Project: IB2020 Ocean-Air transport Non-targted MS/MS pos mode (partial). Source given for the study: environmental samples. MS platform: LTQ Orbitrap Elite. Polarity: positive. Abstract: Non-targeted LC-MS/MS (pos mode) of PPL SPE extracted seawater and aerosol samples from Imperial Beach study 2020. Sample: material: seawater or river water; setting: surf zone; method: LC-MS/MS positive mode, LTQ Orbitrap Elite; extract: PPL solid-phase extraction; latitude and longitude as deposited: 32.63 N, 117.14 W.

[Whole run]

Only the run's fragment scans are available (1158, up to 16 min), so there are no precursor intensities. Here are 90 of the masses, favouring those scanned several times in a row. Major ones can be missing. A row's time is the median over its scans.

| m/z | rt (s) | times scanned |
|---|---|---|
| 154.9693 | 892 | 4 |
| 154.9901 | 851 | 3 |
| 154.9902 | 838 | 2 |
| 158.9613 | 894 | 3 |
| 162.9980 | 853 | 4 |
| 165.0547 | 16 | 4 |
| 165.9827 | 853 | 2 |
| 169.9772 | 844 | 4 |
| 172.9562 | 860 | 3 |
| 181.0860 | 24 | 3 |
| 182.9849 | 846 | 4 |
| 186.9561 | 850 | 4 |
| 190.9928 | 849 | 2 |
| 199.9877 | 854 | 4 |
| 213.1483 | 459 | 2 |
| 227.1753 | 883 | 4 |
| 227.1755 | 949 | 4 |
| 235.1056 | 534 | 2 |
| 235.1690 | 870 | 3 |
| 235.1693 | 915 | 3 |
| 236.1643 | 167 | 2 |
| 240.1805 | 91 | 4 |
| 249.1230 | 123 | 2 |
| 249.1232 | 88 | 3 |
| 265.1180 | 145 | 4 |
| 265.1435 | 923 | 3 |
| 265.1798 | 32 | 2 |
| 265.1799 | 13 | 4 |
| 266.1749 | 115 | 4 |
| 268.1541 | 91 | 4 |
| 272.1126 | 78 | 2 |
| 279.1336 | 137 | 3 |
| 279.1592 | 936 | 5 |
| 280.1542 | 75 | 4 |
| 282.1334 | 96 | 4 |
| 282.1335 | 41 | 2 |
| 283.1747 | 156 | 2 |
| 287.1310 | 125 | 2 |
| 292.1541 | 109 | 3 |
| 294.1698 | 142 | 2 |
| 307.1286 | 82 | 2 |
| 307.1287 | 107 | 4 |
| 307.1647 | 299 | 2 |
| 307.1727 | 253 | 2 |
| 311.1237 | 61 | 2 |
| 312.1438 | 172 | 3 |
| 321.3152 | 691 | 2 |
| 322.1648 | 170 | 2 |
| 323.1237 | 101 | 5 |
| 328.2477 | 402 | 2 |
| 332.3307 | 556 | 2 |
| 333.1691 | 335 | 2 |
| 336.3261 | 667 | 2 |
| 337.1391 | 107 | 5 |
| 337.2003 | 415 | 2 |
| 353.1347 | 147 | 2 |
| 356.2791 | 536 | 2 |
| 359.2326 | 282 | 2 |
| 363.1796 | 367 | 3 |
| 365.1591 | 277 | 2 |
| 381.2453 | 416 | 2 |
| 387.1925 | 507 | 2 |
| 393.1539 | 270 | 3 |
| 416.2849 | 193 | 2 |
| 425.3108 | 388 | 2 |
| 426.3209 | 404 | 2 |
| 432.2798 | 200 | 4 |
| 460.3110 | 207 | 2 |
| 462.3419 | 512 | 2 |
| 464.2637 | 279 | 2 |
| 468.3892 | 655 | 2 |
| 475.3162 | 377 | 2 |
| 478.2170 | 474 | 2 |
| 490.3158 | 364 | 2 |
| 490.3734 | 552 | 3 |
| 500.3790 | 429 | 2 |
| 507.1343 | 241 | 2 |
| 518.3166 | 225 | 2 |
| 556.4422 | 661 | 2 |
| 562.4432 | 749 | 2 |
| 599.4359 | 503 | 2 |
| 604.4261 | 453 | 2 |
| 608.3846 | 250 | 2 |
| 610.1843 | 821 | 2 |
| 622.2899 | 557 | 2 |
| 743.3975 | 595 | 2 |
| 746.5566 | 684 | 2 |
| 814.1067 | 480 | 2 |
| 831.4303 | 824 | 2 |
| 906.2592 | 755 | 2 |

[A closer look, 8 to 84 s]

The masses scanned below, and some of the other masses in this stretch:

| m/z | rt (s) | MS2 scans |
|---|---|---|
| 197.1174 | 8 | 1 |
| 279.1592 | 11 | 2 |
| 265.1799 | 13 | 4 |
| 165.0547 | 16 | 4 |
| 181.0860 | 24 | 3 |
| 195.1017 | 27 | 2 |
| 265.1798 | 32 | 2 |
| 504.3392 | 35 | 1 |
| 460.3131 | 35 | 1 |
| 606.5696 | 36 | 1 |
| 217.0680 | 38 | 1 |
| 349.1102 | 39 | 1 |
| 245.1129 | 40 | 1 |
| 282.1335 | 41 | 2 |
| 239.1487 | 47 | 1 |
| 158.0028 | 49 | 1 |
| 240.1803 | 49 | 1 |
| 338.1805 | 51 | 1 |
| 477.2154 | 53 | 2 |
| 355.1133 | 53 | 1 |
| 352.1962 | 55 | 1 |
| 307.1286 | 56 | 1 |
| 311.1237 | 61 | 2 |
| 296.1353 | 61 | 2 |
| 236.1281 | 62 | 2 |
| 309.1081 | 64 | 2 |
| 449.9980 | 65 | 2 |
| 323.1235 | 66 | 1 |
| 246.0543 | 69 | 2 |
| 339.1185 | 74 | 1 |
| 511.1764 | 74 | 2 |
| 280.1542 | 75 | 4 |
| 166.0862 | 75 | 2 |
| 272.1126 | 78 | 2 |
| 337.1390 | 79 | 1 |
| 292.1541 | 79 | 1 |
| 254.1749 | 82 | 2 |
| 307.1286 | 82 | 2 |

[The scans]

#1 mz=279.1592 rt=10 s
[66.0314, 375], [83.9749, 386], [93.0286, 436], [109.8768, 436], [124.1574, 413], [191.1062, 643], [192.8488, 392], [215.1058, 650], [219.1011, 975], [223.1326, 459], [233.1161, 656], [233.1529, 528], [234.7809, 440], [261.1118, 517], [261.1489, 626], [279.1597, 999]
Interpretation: The ion is C16H23O4+.

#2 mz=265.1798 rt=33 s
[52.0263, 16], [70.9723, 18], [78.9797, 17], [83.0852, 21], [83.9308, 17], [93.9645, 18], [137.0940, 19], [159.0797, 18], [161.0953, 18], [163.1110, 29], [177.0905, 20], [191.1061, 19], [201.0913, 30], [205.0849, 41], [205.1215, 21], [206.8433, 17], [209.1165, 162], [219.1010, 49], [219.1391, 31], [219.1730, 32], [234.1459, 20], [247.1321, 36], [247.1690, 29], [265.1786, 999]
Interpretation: Best ion formula, uncertain: C16H25O3+.
Assigned peaks:
83.0852: C6H11+ (loss of C10H14O3)
161.0953: C11H13O+ (loss of C5H12O2)
163.1110: C11H15O+ (loss of C5H10O2)
177.0905: C11H13O2+ (loss of C5H12O)
191.1061: C12H15O2+ (loss of C4H10O)
205.1215: C13H17O2+ (loss of C3H8O)
209.1165: C12H17O3+ (loss of C4H8)
219.1730: C15H23O+ (loss of CH2O2)
247.1690: C16H23O2+ (loss of H2O)
265.1786: precursor

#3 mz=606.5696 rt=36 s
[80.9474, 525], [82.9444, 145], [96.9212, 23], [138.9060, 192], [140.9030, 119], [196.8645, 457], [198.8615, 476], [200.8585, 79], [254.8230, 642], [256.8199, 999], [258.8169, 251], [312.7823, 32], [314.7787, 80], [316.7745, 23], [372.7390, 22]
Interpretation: Likely inorganic or metal-containing ion.

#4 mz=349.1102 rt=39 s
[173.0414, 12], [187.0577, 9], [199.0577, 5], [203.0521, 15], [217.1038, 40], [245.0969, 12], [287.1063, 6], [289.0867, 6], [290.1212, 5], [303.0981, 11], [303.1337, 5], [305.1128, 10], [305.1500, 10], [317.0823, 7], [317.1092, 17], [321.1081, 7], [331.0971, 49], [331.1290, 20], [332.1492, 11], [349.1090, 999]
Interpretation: C12H22NaO10+; most likely C12H22O10 as [M+Na]+. No structure assigned.

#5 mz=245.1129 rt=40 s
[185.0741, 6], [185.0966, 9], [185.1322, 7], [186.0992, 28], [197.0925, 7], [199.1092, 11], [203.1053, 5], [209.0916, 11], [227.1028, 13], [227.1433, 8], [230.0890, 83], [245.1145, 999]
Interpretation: Neutral losses: H2O to 227.1028, 2 H2O to 209.0916.

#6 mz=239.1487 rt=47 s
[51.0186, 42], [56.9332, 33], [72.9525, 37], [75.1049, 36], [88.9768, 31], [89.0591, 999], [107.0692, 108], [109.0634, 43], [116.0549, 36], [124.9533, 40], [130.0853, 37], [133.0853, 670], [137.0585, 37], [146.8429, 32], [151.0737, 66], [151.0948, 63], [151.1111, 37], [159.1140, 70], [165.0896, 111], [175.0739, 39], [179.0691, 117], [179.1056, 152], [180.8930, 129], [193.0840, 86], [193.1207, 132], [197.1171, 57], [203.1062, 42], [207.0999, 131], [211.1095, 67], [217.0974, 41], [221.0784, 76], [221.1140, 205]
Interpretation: C10H23O6+; most likely C10H22O6 as [M+H]+. No structure assigned. This scan alone may not settle the call.
Chance of each structure for C10H22O6 [M+H]+:
pentaethylene glycol, OCCOCCOCCOCCOCCO (0.35)
none of these (0.65)
Assigned peaks:
89.0591: C4H9O2+ (loss of C6H14O4)
107.0692: C4H11O3+ (loss of C6H12O3)
109.0634: C7H9O+
133.0853: C6H13O3+ (loss of C4H10O3)
151.0948: C6H15O4+ (loss of C4H8O2)

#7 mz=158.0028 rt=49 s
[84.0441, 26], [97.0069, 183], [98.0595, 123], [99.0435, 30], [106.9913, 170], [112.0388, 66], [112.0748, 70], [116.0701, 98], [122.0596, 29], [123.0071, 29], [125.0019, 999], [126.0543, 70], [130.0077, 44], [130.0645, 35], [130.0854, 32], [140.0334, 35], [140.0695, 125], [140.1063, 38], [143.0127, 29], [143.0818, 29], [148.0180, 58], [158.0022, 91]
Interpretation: Unknown.

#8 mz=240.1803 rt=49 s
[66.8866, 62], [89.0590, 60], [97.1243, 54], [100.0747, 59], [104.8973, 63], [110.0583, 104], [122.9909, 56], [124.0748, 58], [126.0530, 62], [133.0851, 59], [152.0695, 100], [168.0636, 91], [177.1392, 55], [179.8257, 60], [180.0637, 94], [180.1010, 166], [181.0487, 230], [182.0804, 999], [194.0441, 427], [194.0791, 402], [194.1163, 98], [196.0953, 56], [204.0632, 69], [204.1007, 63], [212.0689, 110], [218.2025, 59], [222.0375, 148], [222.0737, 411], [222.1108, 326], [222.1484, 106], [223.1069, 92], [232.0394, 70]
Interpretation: The ion is C10H26NO5+. This scan alone may not settle the call.

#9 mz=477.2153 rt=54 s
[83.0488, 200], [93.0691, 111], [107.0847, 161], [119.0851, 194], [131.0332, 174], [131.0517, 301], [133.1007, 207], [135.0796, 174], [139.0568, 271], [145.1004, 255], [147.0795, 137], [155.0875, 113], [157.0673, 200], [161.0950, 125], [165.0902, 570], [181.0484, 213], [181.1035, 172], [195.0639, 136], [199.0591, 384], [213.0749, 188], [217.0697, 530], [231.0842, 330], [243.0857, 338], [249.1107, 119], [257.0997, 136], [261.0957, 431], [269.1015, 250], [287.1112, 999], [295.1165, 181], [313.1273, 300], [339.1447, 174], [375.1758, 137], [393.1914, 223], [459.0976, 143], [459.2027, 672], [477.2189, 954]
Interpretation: Candidate ion formulas, none certain: C22H37O9S+ 0.20. Neutral losses: H2O to 459.2027. Small ions: 161.0950 C11H13O+, 145.1004 C11H13+, 135.0796 C9H11O+, 133.1007 C10H13+, 131.0332 C5H7O4+, 119.0851 C9H11+, 107.0847 C8H11+, 93.0691 C7H9+, 83.0488 C5H7O+.

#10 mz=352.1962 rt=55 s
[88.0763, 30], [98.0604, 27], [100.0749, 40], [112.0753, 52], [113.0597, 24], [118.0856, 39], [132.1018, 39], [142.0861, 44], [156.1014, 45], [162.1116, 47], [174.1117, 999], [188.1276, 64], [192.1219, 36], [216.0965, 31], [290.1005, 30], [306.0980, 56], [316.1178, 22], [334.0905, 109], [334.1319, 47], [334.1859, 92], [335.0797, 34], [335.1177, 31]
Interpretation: C15H30NO8+; most likely C15H29NO8 as [M+H]+. No structure assigned.
Assigned peaks:
100.0749: C5H10NO+
112.0753: C6H10NO+
142.0861: C7H12NO2+
156.1014: C8H14NO2+ (loss of C7H16O6)
162.1116: C7H16NO3+ (loss of C8H14O5)
174.1117: C8H16NO3+ (loss of C7H14O5)
188.1276: C9H18NO3+ (loss of C6H12O5)

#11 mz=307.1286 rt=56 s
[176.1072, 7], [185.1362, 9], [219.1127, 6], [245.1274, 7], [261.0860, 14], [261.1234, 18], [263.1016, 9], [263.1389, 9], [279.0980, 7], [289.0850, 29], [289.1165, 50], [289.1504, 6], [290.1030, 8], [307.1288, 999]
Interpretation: The ion is C15H19N2O5+.

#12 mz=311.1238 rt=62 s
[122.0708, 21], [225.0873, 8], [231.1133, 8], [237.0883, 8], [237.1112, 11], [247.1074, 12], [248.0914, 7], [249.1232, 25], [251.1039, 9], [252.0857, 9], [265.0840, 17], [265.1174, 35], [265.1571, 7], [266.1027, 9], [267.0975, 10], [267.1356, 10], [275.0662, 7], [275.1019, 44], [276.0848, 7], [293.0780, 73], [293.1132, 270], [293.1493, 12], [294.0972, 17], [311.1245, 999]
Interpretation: Candidate ion formulas, none certain: C15H15N6O2+ 0.10. Neutral losses: H2O to 293.1132, 2 H2O to 275.1019, CH2O2 to 265.1174. Small ions: 122.0708 C6H8N3+.

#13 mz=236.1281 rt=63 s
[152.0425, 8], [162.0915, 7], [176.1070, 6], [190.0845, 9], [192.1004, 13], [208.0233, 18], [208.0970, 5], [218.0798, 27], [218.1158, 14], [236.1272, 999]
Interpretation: Best ion formula, uncertain: C13H18NO3+.

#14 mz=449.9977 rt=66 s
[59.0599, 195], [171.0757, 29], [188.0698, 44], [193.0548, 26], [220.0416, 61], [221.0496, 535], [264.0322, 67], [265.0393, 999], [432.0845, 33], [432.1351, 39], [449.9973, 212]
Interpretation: Candidate ion formulas, none certain: C18H13ClN3O5S2+ 0.43. Small ions: 59.0599 C2H7N2+.

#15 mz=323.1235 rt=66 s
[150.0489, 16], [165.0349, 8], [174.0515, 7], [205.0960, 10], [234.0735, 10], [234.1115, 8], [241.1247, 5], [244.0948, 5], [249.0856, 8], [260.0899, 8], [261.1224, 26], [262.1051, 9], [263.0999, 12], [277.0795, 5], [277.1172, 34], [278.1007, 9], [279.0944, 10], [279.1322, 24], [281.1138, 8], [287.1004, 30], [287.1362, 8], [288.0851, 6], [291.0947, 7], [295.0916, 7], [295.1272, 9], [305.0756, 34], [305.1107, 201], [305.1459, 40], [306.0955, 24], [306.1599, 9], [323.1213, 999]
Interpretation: The ion is C15H19N2O6+.

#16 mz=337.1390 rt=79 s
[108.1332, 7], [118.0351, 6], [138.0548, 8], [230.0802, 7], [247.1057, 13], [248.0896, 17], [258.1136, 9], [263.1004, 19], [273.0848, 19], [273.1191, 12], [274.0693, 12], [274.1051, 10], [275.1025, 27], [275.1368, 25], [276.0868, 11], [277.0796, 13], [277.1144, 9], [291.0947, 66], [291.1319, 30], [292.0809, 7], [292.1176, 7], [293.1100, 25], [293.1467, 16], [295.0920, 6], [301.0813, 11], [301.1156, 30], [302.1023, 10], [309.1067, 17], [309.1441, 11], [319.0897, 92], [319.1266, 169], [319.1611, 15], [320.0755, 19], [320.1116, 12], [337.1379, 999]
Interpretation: Best ion formula, uncertain: C16H21N2O6+.

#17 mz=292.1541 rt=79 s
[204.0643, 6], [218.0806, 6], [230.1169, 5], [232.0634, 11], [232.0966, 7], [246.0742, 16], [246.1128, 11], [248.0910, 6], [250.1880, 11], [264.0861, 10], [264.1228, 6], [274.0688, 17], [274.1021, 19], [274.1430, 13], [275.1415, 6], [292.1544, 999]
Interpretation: Best ion formula, uncertain: C16H22NO4+.

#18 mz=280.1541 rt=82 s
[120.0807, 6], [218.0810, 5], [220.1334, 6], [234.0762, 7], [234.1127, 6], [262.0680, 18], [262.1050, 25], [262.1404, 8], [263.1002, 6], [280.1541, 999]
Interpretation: Best ion formula, uncertain: C15H22NO4+. This scan alone may not settle the call.

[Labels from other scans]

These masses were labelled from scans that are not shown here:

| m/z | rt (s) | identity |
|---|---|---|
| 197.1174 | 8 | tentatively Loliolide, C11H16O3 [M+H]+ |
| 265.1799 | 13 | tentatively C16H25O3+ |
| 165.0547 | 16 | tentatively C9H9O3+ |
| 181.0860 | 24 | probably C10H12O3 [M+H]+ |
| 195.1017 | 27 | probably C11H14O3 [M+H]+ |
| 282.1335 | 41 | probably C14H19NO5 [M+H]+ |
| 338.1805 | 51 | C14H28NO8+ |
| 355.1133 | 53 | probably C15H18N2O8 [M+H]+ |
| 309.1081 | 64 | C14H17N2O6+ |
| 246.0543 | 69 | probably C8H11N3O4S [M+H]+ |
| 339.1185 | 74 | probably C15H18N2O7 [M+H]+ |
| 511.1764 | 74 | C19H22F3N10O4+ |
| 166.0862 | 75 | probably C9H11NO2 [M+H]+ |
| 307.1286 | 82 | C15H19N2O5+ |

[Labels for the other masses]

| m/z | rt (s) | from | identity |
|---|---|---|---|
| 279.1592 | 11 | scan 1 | probably C16H23O4+ |
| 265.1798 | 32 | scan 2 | tentatively C16H25O3+ |
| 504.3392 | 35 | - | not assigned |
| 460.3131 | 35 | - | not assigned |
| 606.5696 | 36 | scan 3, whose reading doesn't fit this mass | not assigned |
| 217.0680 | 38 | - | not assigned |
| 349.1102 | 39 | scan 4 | probably C12H22O10 [M+Na]+ |
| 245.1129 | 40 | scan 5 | not assigned |
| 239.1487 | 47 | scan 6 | probably C10H22O6 [M+H]+ |
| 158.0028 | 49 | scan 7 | not assigned |
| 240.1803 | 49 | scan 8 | probably C10H26NO5+ |
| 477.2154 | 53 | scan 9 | not assigned |
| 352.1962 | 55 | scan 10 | probably C15H29NO8 [M+H]+ |
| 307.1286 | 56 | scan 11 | probably C15H19N2O5+ |
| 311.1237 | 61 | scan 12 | not assigned |
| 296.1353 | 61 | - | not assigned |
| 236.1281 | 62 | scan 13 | tentatively C13H18NO3+ |
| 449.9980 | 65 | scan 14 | not assigned |
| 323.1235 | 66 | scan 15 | probably C15H19N2O6+ |
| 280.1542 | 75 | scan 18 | tentatively C15H22NO4+ |
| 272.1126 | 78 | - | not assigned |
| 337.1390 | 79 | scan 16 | tentatively C16H21N2O6+ |
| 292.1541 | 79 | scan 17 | tentatively C16H22NO4+ |
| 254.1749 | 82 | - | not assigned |